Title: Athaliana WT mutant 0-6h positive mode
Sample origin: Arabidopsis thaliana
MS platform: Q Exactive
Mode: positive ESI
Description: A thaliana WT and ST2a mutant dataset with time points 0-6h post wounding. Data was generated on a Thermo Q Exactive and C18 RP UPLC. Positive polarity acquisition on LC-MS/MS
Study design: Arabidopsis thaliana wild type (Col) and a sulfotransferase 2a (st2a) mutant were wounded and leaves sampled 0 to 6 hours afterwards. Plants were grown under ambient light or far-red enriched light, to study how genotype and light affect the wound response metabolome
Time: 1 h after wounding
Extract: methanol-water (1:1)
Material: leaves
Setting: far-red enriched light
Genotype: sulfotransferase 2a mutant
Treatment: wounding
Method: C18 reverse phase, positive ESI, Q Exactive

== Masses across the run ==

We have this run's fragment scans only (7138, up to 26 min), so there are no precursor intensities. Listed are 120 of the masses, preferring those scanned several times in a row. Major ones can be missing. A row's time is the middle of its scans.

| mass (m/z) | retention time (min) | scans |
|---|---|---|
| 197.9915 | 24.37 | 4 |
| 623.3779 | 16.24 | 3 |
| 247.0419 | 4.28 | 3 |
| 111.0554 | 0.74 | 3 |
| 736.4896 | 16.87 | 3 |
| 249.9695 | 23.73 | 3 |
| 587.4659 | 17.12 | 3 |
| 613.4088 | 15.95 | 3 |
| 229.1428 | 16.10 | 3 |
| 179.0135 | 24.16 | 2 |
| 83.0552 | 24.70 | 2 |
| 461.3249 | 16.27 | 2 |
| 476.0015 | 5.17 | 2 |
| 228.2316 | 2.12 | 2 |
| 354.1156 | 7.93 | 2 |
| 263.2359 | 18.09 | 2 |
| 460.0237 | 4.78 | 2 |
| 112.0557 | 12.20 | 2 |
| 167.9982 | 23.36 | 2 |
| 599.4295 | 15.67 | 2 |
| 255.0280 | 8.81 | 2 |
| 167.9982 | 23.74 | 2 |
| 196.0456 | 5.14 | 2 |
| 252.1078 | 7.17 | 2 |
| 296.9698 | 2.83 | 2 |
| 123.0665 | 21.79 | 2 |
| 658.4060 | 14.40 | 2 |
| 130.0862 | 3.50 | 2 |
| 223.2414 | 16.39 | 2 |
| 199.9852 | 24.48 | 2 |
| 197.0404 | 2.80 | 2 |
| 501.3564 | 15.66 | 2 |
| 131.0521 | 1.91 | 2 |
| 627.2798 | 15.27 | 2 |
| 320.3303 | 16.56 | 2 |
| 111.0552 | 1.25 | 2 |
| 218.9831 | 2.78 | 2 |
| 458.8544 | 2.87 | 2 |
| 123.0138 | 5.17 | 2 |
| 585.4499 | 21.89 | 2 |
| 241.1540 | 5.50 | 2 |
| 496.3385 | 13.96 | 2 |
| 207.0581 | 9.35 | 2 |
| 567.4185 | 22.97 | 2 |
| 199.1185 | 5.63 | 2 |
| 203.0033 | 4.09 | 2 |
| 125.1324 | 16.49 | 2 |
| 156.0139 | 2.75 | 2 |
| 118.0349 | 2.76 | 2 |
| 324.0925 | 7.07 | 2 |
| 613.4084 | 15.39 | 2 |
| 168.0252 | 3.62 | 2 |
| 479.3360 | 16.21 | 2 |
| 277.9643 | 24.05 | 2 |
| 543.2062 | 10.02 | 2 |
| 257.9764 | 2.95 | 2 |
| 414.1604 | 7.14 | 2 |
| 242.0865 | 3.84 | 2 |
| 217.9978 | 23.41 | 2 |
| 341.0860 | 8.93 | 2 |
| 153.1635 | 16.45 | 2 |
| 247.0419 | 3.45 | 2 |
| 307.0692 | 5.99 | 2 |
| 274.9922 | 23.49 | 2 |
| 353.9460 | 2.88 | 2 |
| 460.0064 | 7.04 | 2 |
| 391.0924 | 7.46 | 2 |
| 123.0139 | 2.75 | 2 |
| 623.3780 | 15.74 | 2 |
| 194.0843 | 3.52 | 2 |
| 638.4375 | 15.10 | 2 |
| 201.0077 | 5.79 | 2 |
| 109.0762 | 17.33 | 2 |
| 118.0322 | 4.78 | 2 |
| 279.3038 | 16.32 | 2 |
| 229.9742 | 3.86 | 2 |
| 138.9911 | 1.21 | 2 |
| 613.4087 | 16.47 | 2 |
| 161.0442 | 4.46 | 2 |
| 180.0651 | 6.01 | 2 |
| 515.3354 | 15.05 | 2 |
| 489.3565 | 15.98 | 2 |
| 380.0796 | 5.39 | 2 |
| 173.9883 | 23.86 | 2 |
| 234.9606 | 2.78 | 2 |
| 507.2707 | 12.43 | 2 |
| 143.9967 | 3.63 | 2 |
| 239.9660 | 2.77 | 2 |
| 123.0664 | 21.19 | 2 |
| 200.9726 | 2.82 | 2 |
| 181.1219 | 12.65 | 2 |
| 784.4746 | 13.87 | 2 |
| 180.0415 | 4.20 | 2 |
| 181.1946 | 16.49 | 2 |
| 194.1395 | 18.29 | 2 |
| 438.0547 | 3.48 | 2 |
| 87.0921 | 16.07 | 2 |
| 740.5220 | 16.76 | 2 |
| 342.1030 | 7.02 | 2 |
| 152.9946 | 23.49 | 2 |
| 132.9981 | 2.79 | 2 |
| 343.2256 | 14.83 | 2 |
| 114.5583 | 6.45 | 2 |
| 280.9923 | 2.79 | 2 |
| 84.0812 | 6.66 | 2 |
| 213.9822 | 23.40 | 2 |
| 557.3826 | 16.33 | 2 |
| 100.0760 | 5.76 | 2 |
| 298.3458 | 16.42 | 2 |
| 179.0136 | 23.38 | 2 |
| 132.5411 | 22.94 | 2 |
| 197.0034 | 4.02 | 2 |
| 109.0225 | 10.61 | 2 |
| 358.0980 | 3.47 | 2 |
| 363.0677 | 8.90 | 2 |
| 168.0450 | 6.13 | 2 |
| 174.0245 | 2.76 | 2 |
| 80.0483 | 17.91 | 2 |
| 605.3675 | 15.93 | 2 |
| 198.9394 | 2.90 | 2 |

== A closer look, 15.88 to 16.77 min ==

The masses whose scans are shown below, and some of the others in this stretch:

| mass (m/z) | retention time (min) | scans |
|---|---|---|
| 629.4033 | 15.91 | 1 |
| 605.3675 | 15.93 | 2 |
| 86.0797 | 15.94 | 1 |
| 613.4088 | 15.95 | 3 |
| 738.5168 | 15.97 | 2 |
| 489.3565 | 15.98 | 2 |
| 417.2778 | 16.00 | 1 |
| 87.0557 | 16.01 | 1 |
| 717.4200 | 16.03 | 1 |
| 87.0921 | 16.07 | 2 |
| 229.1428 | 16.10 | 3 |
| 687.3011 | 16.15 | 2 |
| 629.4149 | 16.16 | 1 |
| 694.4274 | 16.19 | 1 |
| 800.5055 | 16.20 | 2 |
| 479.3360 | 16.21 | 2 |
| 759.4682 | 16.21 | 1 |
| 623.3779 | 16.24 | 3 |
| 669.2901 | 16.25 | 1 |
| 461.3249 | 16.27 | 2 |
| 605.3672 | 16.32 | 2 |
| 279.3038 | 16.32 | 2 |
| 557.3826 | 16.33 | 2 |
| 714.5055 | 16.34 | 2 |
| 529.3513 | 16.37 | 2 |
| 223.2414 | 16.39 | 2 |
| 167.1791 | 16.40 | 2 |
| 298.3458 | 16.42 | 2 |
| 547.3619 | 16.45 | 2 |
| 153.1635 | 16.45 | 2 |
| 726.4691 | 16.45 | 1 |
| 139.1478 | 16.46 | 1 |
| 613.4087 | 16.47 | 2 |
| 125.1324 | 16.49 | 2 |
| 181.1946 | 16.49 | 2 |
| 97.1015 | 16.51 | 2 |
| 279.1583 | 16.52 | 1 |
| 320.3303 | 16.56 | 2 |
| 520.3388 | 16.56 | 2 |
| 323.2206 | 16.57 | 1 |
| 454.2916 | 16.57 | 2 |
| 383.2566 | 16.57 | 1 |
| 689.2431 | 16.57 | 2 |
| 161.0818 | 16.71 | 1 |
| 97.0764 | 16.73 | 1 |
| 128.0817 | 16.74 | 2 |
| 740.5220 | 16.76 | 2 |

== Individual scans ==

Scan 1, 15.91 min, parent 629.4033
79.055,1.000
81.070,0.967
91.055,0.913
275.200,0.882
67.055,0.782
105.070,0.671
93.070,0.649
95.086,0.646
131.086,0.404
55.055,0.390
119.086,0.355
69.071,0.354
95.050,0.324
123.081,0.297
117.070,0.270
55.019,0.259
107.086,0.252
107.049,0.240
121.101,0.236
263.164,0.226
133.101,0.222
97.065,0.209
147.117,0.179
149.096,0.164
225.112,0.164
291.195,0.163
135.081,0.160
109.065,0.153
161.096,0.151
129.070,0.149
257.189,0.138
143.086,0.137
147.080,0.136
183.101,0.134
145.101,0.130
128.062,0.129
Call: Ion C37H57O8+, likely [M+H]+ of C37H56O8; structure open. Confidence 0.75.
Annotated peaks: 275.200: C18H27O2+; 263.164: C16H23O3+; 225.112: C12H17O4+; 183.101: C10H15O3+; 161.096: C11H13O+; 149.096: C10H13O+; 147.117: C11H15+; 147.080: C10H11O+; 145.101: C11H13+; 143.086: C11H11+; 135.081: C9H11O+; 133.101: C10H13+; 131.086: C10H11+; 129.070: C10H9+; 128.062: C10H8+•; 123.081: C8H11O+; 121.101: C9H13+; 119.086: C9H11+; 117.070: C9H9+; 109.065: C7H9O+; 107.086: C8H11+; 107.049: C7H7O+; 105.070: C8H9+; 97.065: C6H9O+; 95.086: C7H11+; 95.050: C6H7O+; 93.070: C7H9+; 91.055: C7H7+; 81.070: C6H9+; 79.055: C6H7+; 69.071: C5H9+; 67.055: C5H7+; 55.055: C4H7+; 55.019: C3H3O+

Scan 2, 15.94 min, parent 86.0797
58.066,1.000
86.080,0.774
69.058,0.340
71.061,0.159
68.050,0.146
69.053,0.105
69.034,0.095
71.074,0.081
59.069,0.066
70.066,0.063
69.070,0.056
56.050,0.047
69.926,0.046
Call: Losses from the precursor: NH3 to 69.053.

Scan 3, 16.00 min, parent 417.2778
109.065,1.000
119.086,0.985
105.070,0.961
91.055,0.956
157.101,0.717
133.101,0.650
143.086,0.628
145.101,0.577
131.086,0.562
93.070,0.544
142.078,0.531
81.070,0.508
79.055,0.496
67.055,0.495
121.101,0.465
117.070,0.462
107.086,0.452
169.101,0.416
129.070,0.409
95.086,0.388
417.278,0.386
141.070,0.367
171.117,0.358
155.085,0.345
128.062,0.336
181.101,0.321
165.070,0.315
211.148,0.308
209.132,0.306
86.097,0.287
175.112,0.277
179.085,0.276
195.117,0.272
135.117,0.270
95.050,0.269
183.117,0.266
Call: Fragments with one fitting formula: 171.117 C13H15+, 169.101 C13H13+, 157.101 C12H13+, 155.085 C12H11+, 145.101 C11H13+, 143.086 C11H11+, 141.070 C11H9+, 135.117 C10H15+, 133.101 C10H13+, 131.086 C10H11+, 129.070 C10H9+, 121.101 C9H13+, 119.086 C9H11+, 117.070 C9H9+, 109.065 C7H9O+, 107.086 C8H11+, 105.070 C8H9+, 95.086 C7H11+, 95.050 C6H7O+, 93.070 C7H9+, 91.055 C7H7+, 86.097 C5H12N+, 81.070 C6H9+, 79.055 C6H7+, 67.055 C5H7+. Possible markers: 91.055 (benzyl or tropylium), 86.097 (leucine or isoleucine immonium). Candidate ion formulas, none certain: C21H41N2O4S+, score 0.10.

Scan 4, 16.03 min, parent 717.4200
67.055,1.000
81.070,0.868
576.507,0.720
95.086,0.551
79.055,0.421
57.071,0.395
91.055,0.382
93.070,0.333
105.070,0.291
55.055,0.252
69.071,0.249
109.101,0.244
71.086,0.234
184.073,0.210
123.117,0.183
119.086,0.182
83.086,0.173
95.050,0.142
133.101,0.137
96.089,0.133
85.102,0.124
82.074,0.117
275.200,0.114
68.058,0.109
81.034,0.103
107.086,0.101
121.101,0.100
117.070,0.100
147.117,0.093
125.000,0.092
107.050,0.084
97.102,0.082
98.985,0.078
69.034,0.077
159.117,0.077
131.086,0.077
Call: Fragments with one fitting formula: 159.117 C12H15+, 147.117 C11H15+, 133.101 C10H13+, 131.086 C10H11+, 123.117 C9H15+, 121.101 C9H13+, 119.086 C9H11+, 117.070 C9H9+, 109.101 C8H13+, 107.086 C8H11+, 107.050 C7H7O+, 105.070 C8H9+, 97.102 C7H13+, 95.086 C7H11+, 95.050 C6H7O+, 93.070 C7H9+, 91.055 C7H7+, 85.102 C6H13+, 83.086 C6H11+, 81.070 C6H9+, 81.034 C5H5O+, 79.055 C6H7+, 71.086 C5H11+, 69.071 C5H9+, 69.034 C4H5O+, 67.055 C5H7+, 57.071 C4H9+, 55.055 C4H7+. Possible markers: 91.055 (benzyl or tropylium).

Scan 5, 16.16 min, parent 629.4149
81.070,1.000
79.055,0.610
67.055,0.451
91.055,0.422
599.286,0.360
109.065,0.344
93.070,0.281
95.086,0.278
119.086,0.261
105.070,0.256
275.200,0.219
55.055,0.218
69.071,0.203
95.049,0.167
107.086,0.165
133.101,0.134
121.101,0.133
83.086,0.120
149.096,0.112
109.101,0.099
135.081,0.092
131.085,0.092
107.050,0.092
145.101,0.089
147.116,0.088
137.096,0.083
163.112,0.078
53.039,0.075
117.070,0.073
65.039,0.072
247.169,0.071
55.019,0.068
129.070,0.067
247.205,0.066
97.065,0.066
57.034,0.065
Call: Fragments with one fitting formula: 145.101 C11H13+, 137.096 C9H13O+, 135.081 C9H11O+, 133.101 C10H13+, 131.085 C10H11+, 129.070 C10H9+, 121.101 C9H13+, 119.086 C9H11+, 117.070 C9H9+, 109.101 C8H13+, 109.065 C7H9O+, 107.086 C8H11+, 107.050 C7H7O+, 105.070 C8H9+, 97.065 C6H9O+, 95.086 C7H11+, 95.049 C6H7O+, 93.070 C7H9+, 91.055 C7H7+, 83.086 C6H11+, 81.070 C6H9+, 79.055 C6H7+, 69.071 C5H9+, 67.055 C5H7+, 65.039 C5H5+, 57.034 C3H5O+, 55.055 C4H7+, 55.019 C3H3O+, 53.039 C4H5+. Possible markers: 91.055 (benzyl or tropylium). Candidate ion formulas, none certain: C36H57N2O7+, score 0.49.

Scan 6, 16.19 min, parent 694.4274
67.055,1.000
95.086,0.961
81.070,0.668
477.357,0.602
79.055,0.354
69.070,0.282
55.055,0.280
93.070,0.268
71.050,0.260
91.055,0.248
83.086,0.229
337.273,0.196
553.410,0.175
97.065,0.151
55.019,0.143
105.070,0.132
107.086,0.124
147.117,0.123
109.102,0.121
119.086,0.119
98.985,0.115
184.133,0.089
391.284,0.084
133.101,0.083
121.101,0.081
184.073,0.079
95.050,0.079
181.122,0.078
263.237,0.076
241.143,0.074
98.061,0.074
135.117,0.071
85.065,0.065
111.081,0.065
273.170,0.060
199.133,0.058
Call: Losses from the precursor: C2H8NO4P to 553.410. Candidate ion formulas, none certain: C34H65NO11P+, score 0.63; C39H61NNaO8+, score 0.10. Assuming C34H65NO11P+: fragments: 553.410 C32H57O7+, 477.357 C29H49O5+, 391.284 C24H39O4+, 273.170 C14H25O5+, 263.237 C18H31O+, 241.143 C13H21O4+, 199.133 C11H19O3+, 184.133 C10H18NO2+, 184.073 C5H15NO4P+, 181.122 C11H17O2+, 147.117 C11H15+, 135.117 C10H15+, 133.101 C10H13+, 121.101 C9H13+, 119.086 C9H11+, 111.081 C7H11O+, 109.102 C8H13+, 107.086 C8H11+, 105.070 C8H9+, 98.985 H4O4P+, 98.061 C5H8NO+, 97.065 C6H9O+, 95.086 C7H11+, 95.050 C6H7O+, 93.070 C7H9+, 91.055 C7H7+, 85.065 C5H9O+, 83.086 C6H11+, 81.070 C6H9+, 79.055 C6H7+, 71.050 C4H7O+, 69.070 C5H9+, 67.055 C5H7+, 55.055 C4H7+, 55.019 C3H3O+.

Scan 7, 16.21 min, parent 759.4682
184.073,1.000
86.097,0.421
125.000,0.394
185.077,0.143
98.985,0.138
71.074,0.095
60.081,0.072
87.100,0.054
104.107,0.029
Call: Fragments with one fitting formula: 86.097 C5H12N+, 60.081 C3H10N+.

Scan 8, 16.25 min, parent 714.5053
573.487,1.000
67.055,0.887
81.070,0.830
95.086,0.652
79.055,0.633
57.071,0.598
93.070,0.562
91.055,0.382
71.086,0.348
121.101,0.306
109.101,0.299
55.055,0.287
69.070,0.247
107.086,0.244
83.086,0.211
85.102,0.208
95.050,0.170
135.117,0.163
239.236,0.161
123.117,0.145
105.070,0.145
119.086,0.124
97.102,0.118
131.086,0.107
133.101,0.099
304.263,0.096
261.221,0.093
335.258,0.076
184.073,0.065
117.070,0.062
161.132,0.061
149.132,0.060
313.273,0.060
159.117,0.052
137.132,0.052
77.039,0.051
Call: Ion formula C39H73NO8P+; adduct and structure open. Confidence 1.00. Class: Glycerophospholipids.
Annotated peaks: 304.263: C20H34NO+; 184.073: C5H15NO4P+; 161.132: C12H17+; 159.117: C12H15+; 149.132: C11H17+; 137.132: C10H17+; 135.117: C10H15+; 133.101: C10H13+; 131.086: C10H11+; 123.117: C9H15+; 121.101: C9H13+; 119.086: C9H11+; 117.070: C9H9+; 109.101: C8H13+; 107.086: C8H11+; 105.070: C8H9+; 97.102: C7H13+; 95.086: C7H11+; 95.050: C6H7O+; 93.070: C7H9+; 91.055: C7H7+; 85.102: C6H13+; 83.086: C6H11+; 81.070: C6H9+; 79.055: C6H7+; 77.039: C6H5+; 71.086: C5H11+; 69.070: C5H9+; 67.055: C5H7+; 57.071: C4H9+; 55.055: C4H7+

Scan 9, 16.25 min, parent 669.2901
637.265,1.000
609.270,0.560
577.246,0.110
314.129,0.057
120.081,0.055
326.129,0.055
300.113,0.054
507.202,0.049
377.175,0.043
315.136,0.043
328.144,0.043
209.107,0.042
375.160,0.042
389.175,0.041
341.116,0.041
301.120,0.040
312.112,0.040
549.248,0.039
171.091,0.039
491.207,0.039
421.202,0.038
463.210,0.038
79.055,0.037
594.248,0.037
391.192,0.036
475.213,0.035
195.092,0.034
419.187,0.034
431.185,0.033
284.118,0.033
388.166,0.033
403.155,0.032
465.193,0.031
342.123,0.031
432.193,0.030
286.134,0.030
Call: Ion C37H41N4O8+, likely [M+H]+ of C37H40N4O8; structure open.

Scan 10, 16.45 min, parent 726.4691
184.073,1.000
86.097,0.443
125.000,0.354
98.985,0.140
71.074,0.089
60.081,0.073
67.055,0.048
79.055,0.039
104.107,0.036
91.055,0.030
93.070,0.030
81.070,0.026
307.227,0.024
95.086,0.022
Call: Candidate ion formulas, none certain: C39H69NO9P+, score 0.62. Top candidate: [M+H]+ of C39H68NO9P. Assuming C39H69NO9P+: peaks explained: 184.073 C5H15NO4P+, 125.000 C2H6O4P+, 98.985 H4O4P+, 86.097 C5H12N+, 67.055 C5H7+, 60.081 C3H10N+.

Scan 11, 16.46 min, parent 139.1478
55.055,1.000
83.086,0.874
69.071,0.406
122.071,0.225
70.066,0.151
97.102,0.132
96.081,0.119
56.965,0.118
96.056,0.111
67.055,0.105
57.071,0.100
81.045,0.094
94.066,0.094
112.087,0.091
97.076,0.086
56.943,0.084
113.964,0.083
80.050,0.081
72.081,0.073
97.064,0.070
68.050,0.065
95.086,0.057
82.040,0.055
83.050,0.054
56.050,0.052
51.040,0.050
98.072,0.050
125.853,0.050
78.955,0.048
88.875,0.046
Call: Losses from the precursor: C3H6 to 97.102, C4H8 to 83.086. Fragments with one fitting formula: 97.102 C7H13+, 95.086 C7H11+, 83.086 C6H11+, 69.071 C5H9+, 67.055 C5H7+, 57.071 C4H9+, 55.055 C4H7+.

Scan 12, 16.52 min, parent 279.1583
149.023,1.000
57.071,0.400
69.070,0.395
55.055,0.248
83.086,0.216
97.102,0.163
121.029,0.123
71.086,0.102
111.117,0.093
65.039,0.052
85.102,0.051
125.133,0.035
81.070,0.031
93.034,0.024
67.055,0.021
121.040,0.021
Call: Ion C16H23O4+, likely [M+H]+ of C16H22O4; structure open. Confidence 0.99. Class: Benzene and substituted derivatives.
Annotated peaks: 149.023: C8H5O3+; 121.029: C7H5O2+; 111.117: C8H15+; 97.102: C7H13+; 85.102: C6H13+; 83.086: C6H11+; 71.086: C5H11+; 69.070: C5H9+; 65.039: C5H5+; 57.071: C4H9+; 55.055: C4H7+

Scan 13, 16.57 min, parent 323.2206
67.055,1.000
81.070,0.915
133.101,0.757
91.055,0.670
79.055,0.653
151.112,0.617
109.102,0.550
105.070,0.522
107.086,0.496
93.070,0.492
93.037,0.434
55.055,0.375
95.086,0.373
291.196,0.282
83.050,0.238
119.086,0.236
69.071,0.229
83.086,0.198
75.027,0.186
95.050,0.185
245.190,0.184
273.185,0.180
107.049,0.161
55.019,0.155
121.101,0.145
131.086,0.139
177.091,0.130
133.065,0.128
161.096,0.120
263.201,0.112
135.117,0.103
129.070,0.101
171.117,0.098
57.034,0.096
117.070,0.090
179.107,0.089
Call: Tentatively the lipid FA 18:4;O2 methyl ester (C19H30O4, [M+H]+). Confidence 0.51.
Annotated peaks: 291.196: C18H27O3+; 273.185: C18H25O2+; 263.201: C17H27O2+; 245.190: C17H25O+; 179.107: C11H15O2+; 177.091: C11H13O2+; 171.117: C13H15+; 161.096: C11H13O+; 151.112: C10H15O+; 135.117: C10H15+; 133.101: C10H13+; 133.065: C9H9O+; 131.086: C10H11+; 129.070: C10H9+; 121.101: C9H13+; 119.086: C9H11+; 117.070: C9H9+; 109.102: C8H13+; 107.086: C8H11+; 107.049: C7H7O+; 105.070: C8H9+; 95.086: C7H11+; 95.050: C6H7O+; 93.070: C7H9+; 91.055: C7H7+; 83.086: C6H11+; 83.050: C5H7O+; 81.070: C6H9+; 79.055: C6H7+; 69.071: C5H9+; 67.055: C5H7+; 57.034: C3H5O+; 55.055: C4H7+; 55.019: C3H3O+

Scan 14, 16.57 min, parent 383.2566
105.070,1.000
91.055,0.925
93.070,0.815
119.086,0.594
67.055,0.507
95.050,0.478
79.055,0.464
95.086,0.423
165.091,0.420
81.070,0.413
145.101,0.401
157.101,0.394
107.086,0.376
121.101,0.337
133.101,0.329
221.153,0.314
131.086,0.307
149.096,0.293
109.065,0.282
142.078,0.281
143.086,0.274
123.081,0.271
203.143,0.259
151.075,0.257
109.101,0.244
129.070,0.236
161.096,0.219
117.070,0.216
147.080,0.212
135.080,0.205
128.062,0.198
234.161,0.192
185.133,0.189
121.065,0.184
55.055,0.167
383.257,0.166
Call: Ion C25H35O3+, likely [M+H]+ of C25H34O3; structure open. Confidence 0.74.
Annotated peaks: 383.257: precursor; 203.143: C14H19O+; 185.133: C14H17+; 165.091: C10H13O2+; 161.096: C11H13O+; 157.101: C12H13+; 151.075: C9H11O2+; 149.096: C10H13O+; 147.080: C10H11O+; 145.101: C11H13+; 143.086: C11H11+; 142.078: C11H10+•; 135.080: C9H11O+; 133.101: C10H13+; 131.086: C10H11+; 129.070: C10H9+; 128.062: C10H8+•; 123.081: C8H11O+; 121.101: C9H13+; 121.065: C8H9O+; 119.086: C9H11+; 117.070: C9H9+; 109.101: C8H13+; 109.065: C7H9O+; 107.086: C8H11+; 105.070: C8H9+; 95.086: C7H11+; 95.050: C6H7O+; 93.070: C7H9+; 91.055: C7H7+; 81.070: C6H9+; 79.055: C6H7+; 67.055: C5H7+; 55.055: C4H7+
Ranked candidates for C25H34O3 [M+H]+: 13% 5,6-epoxy-3-hydroxy-5,6-dihydro-12'-apo-beta-caroten-12'-al, CC(C=O)=CC=CC=C(C)C=CC=C(C)C=CC12OC1(C)CC(O)CC2(C)C; 4% CC(C=O)=CC=CC=C(C)C=CC=C(C)C=C=C1C(C)(C)CC(O)CC1(C)O; 3% CC(C=CC=C(C)C=CC1=C(C)C(=O)C(O)CC1(C)C)=CC=CC=C(C)CO (in silico); 80% not listed

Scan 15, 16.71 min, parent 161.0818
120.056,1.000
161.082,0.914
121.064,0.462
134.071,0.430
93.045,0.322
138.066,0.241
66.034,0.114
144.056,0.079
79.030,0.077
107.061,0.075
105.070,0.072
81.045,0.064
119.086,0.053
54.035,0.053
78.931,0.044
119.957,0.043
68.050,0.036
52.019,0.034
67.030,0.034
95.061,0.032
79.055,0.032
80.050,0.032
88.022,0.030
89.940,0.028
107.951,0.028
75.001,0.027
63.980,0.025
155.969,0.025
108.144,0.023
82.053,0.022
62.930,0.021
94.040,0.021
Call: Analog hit: a known compound | CCc1noc(C2CN=CNC2)n1 | [M+H-H2O]+ | delta -2.0157 | -H2. Ion formula C8H9N4+. The formula is firmer than the structure.
Annotated peaks: 161.082: precursor; 134.071: C7H8N3+; 121.064: C6H7N3+•; 120.056: C6H6N3+; 95.061: C5H7N2+; 93.045: C5H5N2+; 81.045: C4H5N2+; 79.030: C4H3N2+; 54.035: C3H4N+; 52.019: C3H2N+

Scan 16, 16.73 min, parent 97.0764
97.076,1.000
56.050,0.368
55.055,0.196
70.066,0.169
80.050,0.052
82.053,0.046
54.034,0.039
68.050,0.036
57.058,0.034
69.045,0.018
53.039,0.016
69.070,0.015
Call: Losses from the precursor: NH3 to 80.050, HCN to 70.066. Fragments with one fitting formula: 80.050 C5H6N+, 70.066 C4H8N+, 68.050 C4H6N+, 56.050 C3H6N+, 55.055 C4H7+, 54.034 C3H4N+. Possible markers: 70.066 (proline immonium).

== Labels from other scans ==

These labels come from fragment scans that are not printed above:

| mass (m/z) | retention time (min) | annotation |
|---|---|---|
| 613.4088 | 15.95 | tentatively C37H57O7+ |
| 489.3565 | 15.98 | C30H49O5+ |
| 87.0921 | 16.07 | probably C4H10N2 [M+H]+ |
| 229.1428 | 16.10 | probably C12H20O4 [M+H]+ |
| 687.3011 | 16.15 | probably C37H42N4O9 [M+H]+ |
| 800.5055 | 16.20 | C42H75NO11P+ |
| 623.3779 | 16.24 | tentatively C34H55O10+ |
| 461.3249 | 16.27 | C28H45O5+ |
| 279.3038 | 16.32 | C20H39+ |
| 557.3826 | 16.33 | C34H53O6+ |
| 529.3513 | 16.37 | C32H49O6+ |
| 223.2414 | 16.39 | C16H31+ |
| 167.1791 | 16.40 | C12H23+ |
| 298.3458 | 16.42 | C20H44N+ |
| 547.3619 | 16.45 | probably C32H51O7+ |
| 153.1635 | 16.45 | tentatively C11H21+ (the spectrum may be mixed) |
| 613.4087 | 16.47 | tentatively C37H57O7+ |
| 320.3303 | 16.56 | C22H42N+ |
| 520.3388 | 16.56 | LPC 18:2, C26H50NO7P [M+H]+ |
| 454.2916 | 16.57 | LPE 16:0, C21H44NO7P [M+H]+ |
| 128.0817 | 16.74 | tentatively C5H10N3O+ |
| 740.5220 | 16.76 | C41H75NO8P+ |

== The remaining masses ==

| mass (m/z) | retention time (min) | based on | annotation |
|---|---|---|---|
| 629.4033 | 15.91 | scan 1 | probably C37H56O8 [M+H]+ |
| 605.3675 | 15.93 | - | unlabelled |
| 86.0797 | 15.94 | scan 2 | unlabelled |
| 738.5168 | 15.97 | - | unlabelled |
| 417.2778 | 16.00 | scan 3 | unlabelled |
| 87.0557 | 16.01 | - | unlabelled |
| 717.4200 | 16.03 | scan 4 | unlabelled |
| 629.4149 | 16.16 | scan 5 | unlabelled |
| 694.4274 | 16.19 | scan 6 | unlabelled |
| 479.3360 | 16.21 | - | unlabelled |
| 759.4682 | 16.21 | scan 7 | unlabelled |
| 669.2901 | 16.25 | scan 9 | probably C37H40N4O8 [M+H]+ |
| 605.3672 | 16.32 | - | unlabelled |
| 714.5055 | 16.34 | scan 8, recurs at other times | C39H73NO8P+ (perhaps background, or a peak's tail) |
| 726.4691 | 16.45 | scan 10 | unlabelled |
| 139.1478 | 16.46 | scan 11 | unlabelled |
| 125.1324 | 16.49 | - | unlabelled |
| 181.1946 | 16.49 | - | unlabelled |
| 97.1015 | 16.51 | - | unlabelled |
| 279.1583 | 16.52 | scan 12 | probably C16H22O4 [M+H]+ |
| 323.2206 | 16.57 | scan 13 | tentatively FA 18:4;O2 methyl ester, C19H30O4 [M+H]+ |
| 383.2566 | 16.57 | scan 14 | probably C25H34O3 [M+H]+ |
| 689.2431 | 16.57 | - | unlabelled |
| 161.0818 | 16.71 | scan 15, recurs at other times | C8H9N4+ (perhaps background, or a peak's tail) |
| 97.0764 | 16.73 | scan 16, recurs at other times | unlabelled (perhaps background, or a peak's tail) |